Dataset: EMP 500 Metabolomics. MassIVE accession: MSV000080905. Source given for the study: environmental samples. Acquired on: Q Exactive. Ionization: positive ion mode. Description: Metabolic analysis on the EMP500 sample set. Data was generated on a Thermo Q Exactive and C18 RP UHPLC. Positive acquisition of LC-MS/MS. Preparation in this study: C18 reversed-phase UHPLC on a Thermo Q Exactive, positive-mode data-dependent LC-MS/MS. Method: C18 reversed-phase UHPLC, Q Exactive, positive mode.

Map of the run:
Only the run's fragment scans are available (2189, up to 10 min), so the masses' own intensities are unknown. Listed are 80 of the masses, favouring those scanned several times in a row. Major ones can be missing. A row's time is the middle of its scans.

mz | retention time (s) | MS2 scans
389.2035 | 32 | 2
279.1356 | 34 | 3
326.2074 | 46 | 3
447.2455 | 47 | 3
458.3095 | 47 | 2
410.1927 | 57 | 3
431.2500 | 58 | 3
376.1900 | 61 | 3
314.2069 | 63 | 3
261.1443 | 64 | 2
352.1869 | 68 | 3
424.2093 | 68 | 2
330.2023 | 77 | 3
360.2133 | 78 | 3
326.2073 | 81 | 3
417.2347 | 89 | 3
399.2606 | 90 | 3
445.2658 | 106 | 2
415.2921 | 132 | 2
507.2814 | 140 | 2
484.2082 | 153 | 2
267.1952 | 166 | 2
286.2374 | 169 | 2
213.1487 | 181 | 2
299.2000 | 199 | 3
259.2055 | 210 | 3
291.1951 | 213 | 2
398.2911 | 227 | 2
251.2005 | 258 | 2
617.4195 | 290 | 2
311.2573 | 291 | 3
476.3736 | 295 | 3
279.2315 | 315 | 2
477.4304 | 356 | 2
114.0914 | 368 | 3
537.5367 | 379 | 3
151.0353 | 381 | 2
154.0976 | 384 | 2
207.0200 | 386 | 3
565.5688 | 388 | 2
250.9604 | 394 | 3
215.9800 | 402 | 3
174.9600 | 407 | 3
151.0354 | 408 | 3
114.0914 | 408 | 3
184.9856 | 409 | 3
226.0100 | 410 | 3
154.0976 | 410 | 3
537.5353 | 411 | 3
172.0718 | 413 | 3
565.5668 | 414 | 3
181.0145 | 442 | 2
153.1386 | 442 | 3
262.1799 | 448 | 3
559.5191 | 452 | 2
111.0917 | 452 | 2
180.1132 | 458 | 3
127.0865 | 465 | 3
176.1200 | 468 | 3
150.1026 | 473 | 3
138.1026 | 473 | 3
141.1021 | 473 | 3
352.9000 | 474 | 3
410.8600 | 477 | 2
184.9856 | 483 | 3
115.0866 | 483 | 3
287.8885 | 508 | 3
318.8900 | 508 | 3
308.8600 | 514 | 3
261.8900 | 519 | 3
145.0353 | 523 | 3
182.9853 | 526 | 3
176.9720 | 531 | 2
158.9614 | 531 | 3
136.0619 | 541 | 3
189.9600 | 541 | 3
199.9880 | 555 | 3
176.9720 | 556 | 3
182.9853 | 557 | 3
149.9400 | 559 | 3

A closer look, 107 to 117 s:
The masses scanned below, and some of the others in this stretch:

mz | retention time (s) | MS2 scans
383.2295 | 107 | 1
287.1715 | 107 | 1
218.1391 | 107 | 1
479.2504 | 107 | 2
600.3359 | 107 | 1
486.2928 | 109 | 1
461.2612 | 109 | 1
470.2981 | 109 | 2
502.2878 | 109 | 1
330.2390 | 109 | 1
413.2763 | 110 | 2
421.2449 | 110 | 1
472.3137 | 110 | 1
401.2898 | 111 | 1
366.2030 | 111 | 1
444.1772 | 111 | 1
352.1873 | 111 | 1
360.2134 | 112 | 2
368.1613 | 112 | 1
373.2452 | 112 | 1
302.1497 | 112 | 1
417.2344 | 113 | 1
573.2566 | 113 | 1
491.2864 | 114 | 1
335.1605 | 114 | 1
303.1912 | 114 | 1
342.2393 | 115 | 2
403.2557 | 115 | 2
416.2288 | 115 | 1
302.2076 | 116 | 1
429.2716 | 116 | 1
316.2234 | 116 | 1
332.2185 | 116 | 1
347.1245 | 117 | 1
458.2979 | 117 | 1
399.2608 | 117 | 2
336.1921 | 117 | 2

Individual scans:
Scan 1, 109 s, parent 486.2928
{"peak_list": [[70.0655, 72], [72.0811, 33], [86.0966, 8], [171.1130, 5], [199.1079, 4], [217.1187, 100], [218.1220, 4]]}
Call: Tentatively CC(N)C(=O)N1CCCC1C(=O)NC(C(=O)NC(C(=O)NC(C(=O)O)C(C)C)C(C)C)C(C)O or a related isomer (C22H39N5O7, [M+H]+).
Annotated peaks: 70.0655 C4H8N+; 72.0811 C4H10N+; 86.0966 C5H12N+; 171.1130 C8H15N2O2+; 199.1079 C9H15N2O3+; 217.1187 C9H17N2O4+

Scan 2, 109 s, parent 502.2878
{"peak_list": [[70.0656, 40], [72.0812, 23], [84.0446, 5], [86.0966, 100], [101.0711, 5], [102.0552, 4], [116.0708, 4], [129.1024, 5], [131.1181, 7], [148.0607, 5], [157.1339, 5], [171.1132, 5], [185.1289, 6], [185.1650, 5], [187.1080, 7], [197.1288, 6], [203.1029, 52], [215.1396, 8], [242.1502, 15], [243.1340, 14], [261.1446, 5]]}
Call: Ion formula probably C22H40N5O8+. Another ion of the same compound would help confirm this.
Annotated peaks: 70.0656 C4H8N+; 72.0812 C4H10N+; 84.0446 C4H6NO+; 86.0966 C5H12N+; 101.0711 C4H9N2O+; 102.0552 C4H8NO2+; 116.0708 C5H10NO2+; 129.1024 C6H13N2O+; 131.1181 C6H15N2O+; 148.0607 C5H10NO4+; 157.1339 C8H17N2O+; 171.1132 C8H15N2O2+; 185.1289 C9H17N2O2+; 185.1650 C10H21N2O+; 187.1080 C8H15N2O3+; 197.1288 C10H17N2O2+; 203.1029 C8H15N2O4+; 215.1396 C10H19N2O3+; 242.1502 C11H20N3O3+; 243.1340 C11H19N2O4+; 261.1446 C11H21N2O5+

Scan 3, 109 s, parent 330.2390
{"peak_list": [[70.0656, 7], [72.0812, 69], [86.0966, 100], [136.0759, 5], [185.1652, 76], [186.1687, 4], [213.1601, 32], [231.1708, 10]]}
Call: Ion C16H32N3O4+, likely [M+H]+ of C16H31N3O4; structure open. Likely class: Polypeptides.
Annotated peaks: 70.0656 C4H8N+; 72.0812 C4H10N+; 86.0966 C5H12N+; 136.0759 C8H10NO+; 185.1652 C10H21N2O+; 213.1601 C11H21N2O2+; 231.1708 C11H23N2O3+ loss of C5H9NO
Structure candidates for C16H31N3O4 [M+H]+, most likely first: Leu-Val-Val, CC(C)CC(N)C(=O)NC(C(=O)NC(C(=O)O)C(C)C)C(C)C 0.11; Ile-Val-Val, CCC(C)C(N)C(=O)NC(C(=O)NC(C(=O)O)C(C)C)C(C)C 0.05; Val-Ile-Val, CCC(C)C(NC(=O)C(N)C(C)C)C(=O)NC(C(=O)O)C(C)C 0.05; Val-Leu-Val, CC(C)CC(NC(=O)C(N)C(C)C)C(=O)NC(C(=O)O)C(C)C 0.03; other 0.76

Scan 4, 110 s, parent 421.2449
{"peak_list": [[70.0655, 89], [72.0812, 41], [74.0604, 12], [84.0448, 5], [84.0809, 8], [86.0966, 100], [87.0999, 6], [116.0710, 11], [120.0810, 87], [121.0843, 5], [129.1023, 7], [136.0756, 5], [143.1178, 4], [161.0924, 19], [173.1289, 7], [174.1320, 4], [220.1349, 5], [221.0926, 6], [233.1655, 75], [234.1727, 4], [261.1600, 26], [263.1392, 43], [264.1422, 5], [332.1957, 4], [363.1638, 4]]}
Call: Ion formula probably C21H33N4O5+.
Annotated peaks: 70.0655 C4H8N+; 72.0812 C4H10N+; 74.0604 C3H8NO+; 84.0448 C4H6NO+; 84.0809 C5H10N+; 86.0966 C5H12N+; 116.0710 C5H10NO2+; 120.0810 C8H10N+; 129.1023 C6H13N2O+; 136.0756 C8H10NO+; 143.1178 C7H15N2O+; 161.0924 C6H13N2O3+; 173.1289 C8H17N2O2+; 220.1349 C13H18NO2+; 221.0926 C11H13N2O3+; 233.1655 C14H21N2O+; 261.1600 C15H21N2O2+; 263.1392 C14H19N2O3+; 332.1957 C18H26N3O3+ loss of C3H7NO2

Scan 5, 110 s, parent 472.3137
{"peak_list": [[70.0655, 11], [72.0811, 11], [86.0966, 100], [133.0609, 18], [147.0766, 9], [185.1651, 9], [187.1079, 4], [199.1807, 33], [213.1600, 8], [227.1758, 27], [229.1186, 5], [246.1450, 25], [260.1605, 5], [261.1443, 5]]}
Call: Ion C22H42N5O6+, likely [M+H]+ of C22H41N5O6; structure open.
Annotated peaks: 70.0655 C4H8N+; 72.0811 C4H10N+; 86.0966 C5H12N+; 133.0609 C4H9N2O3+; 147.0766 C5H11N2O3+; 185.1651 C10H21N2O+; 187.1079 C8H15N2O3+; 199.1807 C11H23N2O+; 213.1600 C11H21N2O2+; 227.1758 C12H23N2O2+; 229.1186 C10H17N2O4+; 246.1450 C10H20N3O4+; 260.1605 C11H22N3O4+; 261.1443 C11H21N2O5+

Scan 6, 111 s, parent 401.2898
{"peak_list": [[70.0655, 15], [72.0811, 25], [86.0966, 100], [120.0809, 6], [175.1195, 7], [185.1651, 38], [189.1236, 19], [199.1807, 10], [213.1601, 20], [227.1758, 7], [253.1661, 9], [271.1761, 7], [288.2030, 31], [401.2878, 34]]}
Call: Tentatively Ile-Arg-Leu, CCC(C)C(N)C(=O)NC(CCCN=C(N)N)C(=O)NC(CC(C)C)C(=O)O or a related isomer (C18H36N6O4, [M+H]+).
Annotated peaks: 70.0655 C4H8N+; 72.0811 C4H10N+; 86.0966 C5H12N+; 120.0809 C8H10N+; 175.1195 C6H15N4O2+; 185.1651 C10H21N2O+; 189.1236 C8H17N2O3+; 199.1807 C11H23N2O+; 213.1601 C11H21N2O2+; 227.1758 C12H23N2O2+; 253.1661 C12H21N4O2+; 271.1761 C12H23N4O3+; 288.2030 C12H26N5O3+; 401.2878 C18H37N6O4+ (precursor)

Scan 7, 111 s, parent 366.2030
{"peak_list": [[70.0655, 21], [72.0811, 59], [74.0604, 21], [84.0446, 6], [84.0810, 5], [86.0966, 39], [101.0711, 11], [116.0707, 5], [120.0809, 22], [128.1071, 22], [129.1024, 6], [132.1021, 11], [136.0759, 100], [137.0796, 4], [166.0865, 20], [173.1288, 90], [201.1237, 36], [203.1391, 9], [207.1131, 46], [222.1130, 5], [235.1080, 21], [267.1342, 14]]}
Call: Tentatively Thr-Val-Phe, CC(C)C(NC(=O)C(N)C(C)O)C(=O)NC(Cc1ccccc1)C(=O)O or a related isomer (C18H27N3O5, [M+H]+). Likely class: Polypeptides.
Annotated peaks: 70.0655 C4H8N+; 72.0811 C4H10N+; 74.0604 C3H8NO+; 84.0446 C4H6NO+; 84.0810 C5H10N+; 86.0966 C5H12N+; 101.0711 C4H9N2O+; 116.0707 C5H10NO2+; 120.0809 C8H10N+; 128.1071 C7H14NO+; 129.1024 C6H13N2O+; 132.1021 C6H14NO2+; 136.0759 C8H10NO+; 166.0865 C9H12NO2+; 173.1288 C8H17N2O2+; 201.1237 C9H17N2O3+; 203.1391 C9H19N2O3+; 207.1131 C11H15N2O2+; 222.1130 C12H16NO3+; 235.1080 C12H15N2O3+; 267.1342 C13H19N2O4+ loss of C5H9NO

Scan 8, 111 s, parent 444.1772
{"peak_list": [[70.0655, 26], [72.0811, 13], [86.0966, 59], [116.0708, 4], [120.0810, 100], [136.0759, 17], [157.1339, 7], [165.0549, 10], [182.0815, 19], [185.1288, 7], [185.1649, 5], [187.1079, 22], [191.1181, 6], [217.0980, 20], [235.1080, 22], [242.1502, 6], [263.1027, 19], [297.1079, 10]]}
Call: Ion C22H26N3O7+, likely [M+H]+ of C22H25N3O7; structure open.
Annotated peaks: 70.0655 C4H8N+; 72.0811 C4H10N+; 86.0966 C5H12N+; 116.0708 C5H10NO2+; 120.0810 C8H10N+; 136.0759 C8H10NO+; 157.1339 C8H17N2O+; 165.0549 C9H9O3+; 182.0815 C9H12NO3+; 185.1288 C9H17N2O2+; 187.1079 C8H15N2O3+; 191.1181 C11H15N2O+; 217.0980 C12H13N2O2+; 235.1080 C12H15N2O3+; 242.1502 C11H20N3O3+; 263.1027 C13H15N2O4+; 297.1079 C13H17N2O6+
Structure candidates for C22H25N3O7 [M+H]+, most likely first: Phe-Asp-Tyr, NC(Cc1ccccc1)C(=O)NC(CC(=O)O)C(=O)NC(Cc1ccc(O)cc1)C(=O)O 0.19; Asp-Phe-Tyr, NC(CC(=O)O)C(=O)NC(Cc1ccccc1)C(=O)NC(Cc1ccc(O)cc1)C(=O)O 0.17; NC(Cc1ccccc1)C(=O)NC(CC(=O)O)C(=O)NC(Cc1cccc(O)c1)C(=O)O (in silico) 0.03; other 0.61

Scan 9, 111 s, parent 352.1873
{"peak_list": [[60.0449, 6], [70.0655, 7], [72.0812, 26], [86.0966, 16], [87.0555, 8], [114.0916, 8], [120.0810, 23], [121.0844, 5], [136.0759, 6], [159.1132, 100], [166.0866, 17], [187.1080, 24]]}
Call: Tentatively Val-Ser-Phe, CC(C)C(N)C(=O)NC(CO)C(=O)NC(Cc1ccccc1)C(=O)O or a related isomer (C17H25N3O5, [M+H]+). Likely class: Polypeptides.
Annotated peaks: 60.0449 C2H6NO+; 70.0655 C4H8N+; 72.0812 C4H10N+; 86.0966 C5H12N+; 87.0555 C3H7N2O+; 114.0916 C6H12NO+; 120.0810 C8H10N+; 136.0759 C8H10NO+; 159.1132 C7H15N2O2+; 166.0866 C9H12NO2+; 187.1080 C8H15N2O3+

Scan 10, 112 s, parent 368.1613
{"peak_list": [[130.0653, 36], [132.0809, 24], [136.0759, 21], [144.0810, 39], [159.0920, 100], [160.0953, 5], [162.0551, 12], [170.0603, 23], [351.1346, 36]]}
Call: Likely Tryptophyltyrosine, NC(Cc1c[nH]c2ccccc12)C(=O)NC(Cc1ccc(O)cc1)C(=O)O or a close isomer (C20H21N3O4, [M+H]+). Likely class: Carboxylic acids and derivatives.
Annotated peaks: 130.0653 C9H8N+; 132.0809 C9H10N+; 136.0759 C8H10NO+; 144.0810 C10H10N+; 159.0920 C10H11N2+; 162.0551 C9H8NO2+; 170.0603 C11H8NO+; 351.1346 C20H19N2O4+ loss of NH3

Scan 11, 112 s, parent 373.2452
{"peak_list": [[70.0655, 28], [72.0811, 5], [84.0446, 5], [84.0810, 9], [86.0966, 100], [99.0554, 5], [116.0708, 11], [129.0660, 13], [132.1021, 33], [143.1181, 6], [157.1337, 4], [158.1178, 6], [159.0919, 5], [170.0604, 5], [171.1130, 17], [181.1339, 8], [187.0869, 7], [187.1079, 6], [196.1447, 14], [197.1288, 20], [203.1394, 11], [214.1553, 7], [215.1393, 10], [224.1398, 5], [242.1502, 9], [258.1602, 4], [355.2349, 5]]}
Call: Tentatively Gln-Leu-Ile, CCC(C)C(NC(=O)C(CC(C)C)NC(=O)C(N)CCC(N)=O)C(=O)O or a related isomer (C17H32N4O5, [M+H]+).
Annotated peaks: 70.0655 C4H8N+; 72.0811 C4H10N+; 84.0446 C4H6NO+; 84.0810 C5H10N+; 86.0966 C5H12N+; 99.0554 C4H7N2O+; 116.0708 C5H10NO2+; 129.0660 C5H9N2O2+; 132.1021 C6H14NO2+; 143.1181 C7H15N2O+; 157.1337 C8H17N2O+; 158.1178 C8H16NO2+; 159.0919 C10H11N2+; 170.0604 C11H8NO+; 171.1130 C8H15N2O2+; 181.1339 C10H17N2O+; 187.0869 C11H11N2O+; 187.1079 C8H15N2O3+; 196.1447 C10H18N3O+; 197.1288 C10H17N2O2+; 203.1394 C9H19N2O3+; 214.1553 C10H20N3O2+; 215.1393 C10H19N2O3+; 224.1398 C11H18N3O2+; 242.1502 C11H20N3O3+; 258.1602 C15H20N3O+; 355.2349 C17H31N4O4+ loss of H2O

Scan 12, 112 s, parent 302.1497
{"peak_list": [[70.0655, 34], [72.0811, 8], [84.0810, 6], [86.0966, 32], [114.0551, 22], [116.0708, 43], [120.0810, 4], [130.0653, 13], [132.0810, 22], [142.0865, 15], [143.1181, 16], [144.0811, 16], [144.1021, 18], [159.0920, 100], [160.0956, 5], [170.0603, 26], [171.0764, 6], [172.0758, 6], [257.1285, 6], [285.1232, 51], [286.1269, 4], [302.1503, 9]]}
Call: Likely trp-pro, NC(Cc1c[nH]c2ccccc12)C(=O)N1CCCC1C(=O)O or a close isomer (C16H19N3O3, [M+H]+). Likely class: Carboxylic acids and derivatives.
Annotated peaks: 70.0655 C4H8N+; 72.0811 C4H10N+; 84.0810 C5H10N+; 86.0966 C5H12N+; 114.0551 C5H8NO2+; 116.0708 C5H10NO2+; 120.0810 C8H10N+; 130.0653 C9H8N+; 132.0810 C9H10N+; 142.0865 C7H12NO2+; 143.1181 C7H15N2O+; 144.0811 C10H10N+; 144.1021 C7H14NO2+; 159.0920 C10H11N2+; 170.0603 C11H8NO+; 171.0764 C7H11N2O3+; 172.0758 C11H10NO+; 257.1285 C15H17N2O2+ loss of CH3NO; 285.1232 C16H17N2O3+ loss of NH3; 302.1503 C16H20N3O3+ (precursor)

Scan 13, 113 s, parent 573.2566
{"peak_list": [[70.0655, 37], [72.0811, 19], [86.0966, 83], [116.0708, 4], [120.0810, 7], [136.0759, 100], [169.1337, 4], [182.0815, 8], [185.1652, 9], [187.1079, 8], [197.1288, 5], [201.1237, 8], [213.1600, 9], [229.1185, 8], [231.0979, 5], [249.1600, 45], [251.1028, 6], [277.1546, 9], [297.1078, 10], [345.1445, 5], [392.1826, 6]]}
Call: Ion C28H37N4O9+, likely [M+H]+ of C28H36N4O9; structure open. Likely class: Polypeptides.
Annotated peaks: 70.0655 C4H8N+; 72.0811 C4H10N+; 86.0966 C5H12N+; 116.0708 C5H10NO2+; 120.0810 C8H10N+; 136.0759 C8H10NO+; 169.1337 C9H17N2O+; 182.0815 C9H12NO3+; 185.1652 C10H21N2O+; 187.1079 C8H15N2O3+; 197.1288 C10H17N2O2+; 201.1237 C9H17N2O3+; 213.1600 C11H21N2O2+; 229.1185 C10H17N2O4+; 231.0979 C9H15N2O5+; 249.1600 C14H21N2O2+; 251.1028 C12H15N2O4+; 277.1546 C15H21N2O3+; 297.1078 C13H17N2O6+; 345.1445 C18H21N2O5+; 392.1826 C19H26N3O6+

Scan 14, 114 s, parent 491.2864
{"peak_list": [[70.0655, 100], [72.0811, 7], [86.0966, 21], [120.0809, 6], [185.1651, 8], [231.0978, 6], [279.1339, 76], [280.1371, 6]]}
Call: Ion C25H39N4O6+, likely [M+H]+ of C25H38N4O6; structure open.
Annotated peaks: 70.0655 C4H8N+; 72.0811 C4H10N+; 86.0966 C5H12N+; 120.0809 C8H10N+; 185.1651 C10H21N2O+; 231.0978 C9H15N2O5+; 279.1339 C14H19N2O4+
Structure candidates for C25H38N4O6 [M+H]+, most likely first: CCC(C)C(N)C(=O)NC(C(=O)N1CCCC1C(=O)NC(Cc1ccc(O)cc1)C(=O)O)C(C)C (in silico) 0.08; CCC(C)C(NC(=O)C(N)C(C)C)C(=O)N1CCCC1C(=O)NC(Cc1ccc(O)cc1)C(=O)O (in silico) 0.03; other 0.89

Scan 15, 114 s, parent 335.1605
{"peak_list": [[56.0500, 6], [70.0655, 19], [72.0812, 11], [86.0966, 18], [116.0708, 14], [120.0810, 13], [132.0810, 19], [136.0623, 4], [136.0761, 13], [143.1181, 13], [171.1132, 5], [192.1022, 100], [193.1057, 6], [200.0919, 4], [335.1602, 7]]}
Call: Ion C17H23N2O5+, likely [M+H]+ of C17H22N2O5; structure open. Likely class: Carboxylic acids and derivatives.
Annotated peaks: 56.0500 C3H6N+; 70.0655 C4H8N+; 72.0812 C4H10N+; 86.0966 C5H12N+; 116.0708 C5H10NO2+; 120.0810 C8H10N+; 132.0810 C9H10N+; 136.0761 C8H10NO+; 143.1181 C7H15N2O+; 171.1132 C8H15N2O2+; 192.1022 C11H14NO2+; 200.0919 C9H14NO4+; 335.1602 C17H23N2O5+ (precursor)

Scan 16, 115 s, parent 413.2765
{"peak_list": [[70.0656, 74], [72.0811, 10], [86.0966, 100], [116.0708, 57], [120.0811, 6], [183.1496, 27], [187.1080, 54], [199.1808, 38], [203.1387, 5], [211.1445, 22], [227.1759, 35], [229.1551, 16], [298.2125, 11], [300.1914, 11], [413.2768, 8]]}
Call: Ion C20H37N4O5+, likely [M+H]+ of C20H36N4O5; structure open. Likely class: Polypeptides.
Annotated peaks: 70.0656 C4H8N+; 72.0811 C4H10N+; 86.0966 C5H12N+; 116.0708 C5H10NO2+; 120.0811 C8H10N+; 183.1496 C10H19N2O+; 187.1080 C8H15N2O3+; 199.1808 C11H23N2O+; 203.1387 C9H19N2O3+; 211.1445 C11H19N2O2+; 227.1759 C12H23N2O2+; 229.1551 C11H21N2O3+; 298.2125 C15H28N3O3+; 300.1914 C14H26N3O4+; 413.2768 C20H37N4O5+ (precursor)
Structure candidates for C20H36N4O5 [M+H]+, most likely first: CC(C)CC(N)C(=O)NC(CC(C)C)C(=O)NC(C)C(=O)N1CCCC1C(=O)O 0.18; CCC(C)C(N)C(=O)NC(CC(C)C)C(=O)NC(C)C(=O)N1CCCC1C(=O)O 0.04; CCC(C)C(NC(=O)C(N)CC(C)C)C(=O)NC(C)C(=O)N1CCCC1C(=O)O (in silico) 0.04; other 0.74

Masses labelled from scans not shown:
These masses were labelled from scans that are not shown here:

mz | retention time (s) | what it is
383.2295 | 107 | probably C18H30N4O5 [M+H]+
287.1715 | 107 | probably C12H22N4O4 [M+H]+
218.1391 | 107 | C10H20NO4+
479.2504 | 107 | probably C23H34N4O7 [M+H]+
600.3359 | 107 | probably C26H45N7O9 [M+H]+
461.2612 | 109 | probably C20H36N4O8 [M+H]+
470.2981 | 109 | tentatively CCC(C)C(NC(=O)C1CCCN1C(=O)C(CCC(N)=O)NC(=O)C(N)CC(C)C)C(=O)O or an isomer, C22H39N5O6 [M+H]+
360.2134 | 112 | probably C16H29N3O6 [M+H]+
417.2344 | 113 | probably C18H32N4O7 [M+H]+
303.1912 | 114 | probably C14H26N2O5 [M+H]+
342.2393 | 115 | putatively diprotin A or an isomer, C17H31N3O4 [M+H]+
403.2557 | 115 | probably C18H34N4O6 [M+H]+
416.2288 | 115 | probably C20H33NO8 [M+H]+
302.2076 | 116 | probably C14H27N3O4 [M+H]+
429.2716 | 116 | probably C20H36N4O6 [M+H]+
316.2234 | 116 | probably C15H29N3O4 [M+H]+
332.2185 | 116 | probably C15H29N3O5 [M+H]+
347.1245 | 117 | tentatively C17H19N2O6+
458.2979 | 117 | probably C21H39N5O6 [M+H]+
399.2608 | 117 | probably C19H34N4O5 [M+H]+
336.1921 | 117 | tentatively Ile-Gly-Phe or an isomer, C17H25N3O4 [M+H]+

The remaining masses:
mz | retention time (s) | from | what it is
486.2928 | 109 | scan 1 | tentatively CC(N)C(=O)N1CCCC1C(=O)NC(C(=O)NC(C(=O)NC(C(=O)O)C(C)C)C(C)C)C(C)O or an isomer, C22H39N5O7 [M+H]+
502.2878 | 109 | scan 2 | tentatively C22H40N5O8+
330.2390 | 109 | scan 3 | probably C16H31N3O4 [M+H]+
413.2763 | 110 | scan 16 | probably C20H36N4O5 [M+H]+
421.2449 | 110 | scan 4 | tentatively C21H33N4O5+
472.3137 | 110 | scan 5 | probably C22H41N5O6 [M+H]+
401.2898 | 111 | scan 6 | tentatively Ile-Arg-Leu or an isomer, C18H36N6O4 [M+H]+
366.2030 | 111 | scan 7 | tentatively Thr-Val-Phe or an isomer, C18H27N3O5 [M+H]+
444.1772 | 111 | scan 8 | probably C22H25N3O7 [M+H]+
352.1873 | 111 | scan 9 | tentatively Val-Ser-Phe or an isomer, C17H25N3O5 [M+H]+
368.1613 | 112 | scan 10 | likely Tryptophyltyrosine or an isomer, C20H21N3O4 [M+H]+
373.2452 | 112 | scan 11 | tentatively Gln-Leu-Ile or an isomer, C17H32N4O5 [M+H]+
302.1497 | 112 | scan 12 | likely trp-pro or an isomer, C16H19N3O3 [M+H]+
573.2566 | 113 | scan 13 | probably C28H36N4O9 [M+H]+
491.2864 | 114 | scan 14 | probably C25H38N4O6 [M+H]+
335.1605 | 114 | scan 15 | probably C17H22N2O5 [M+H]+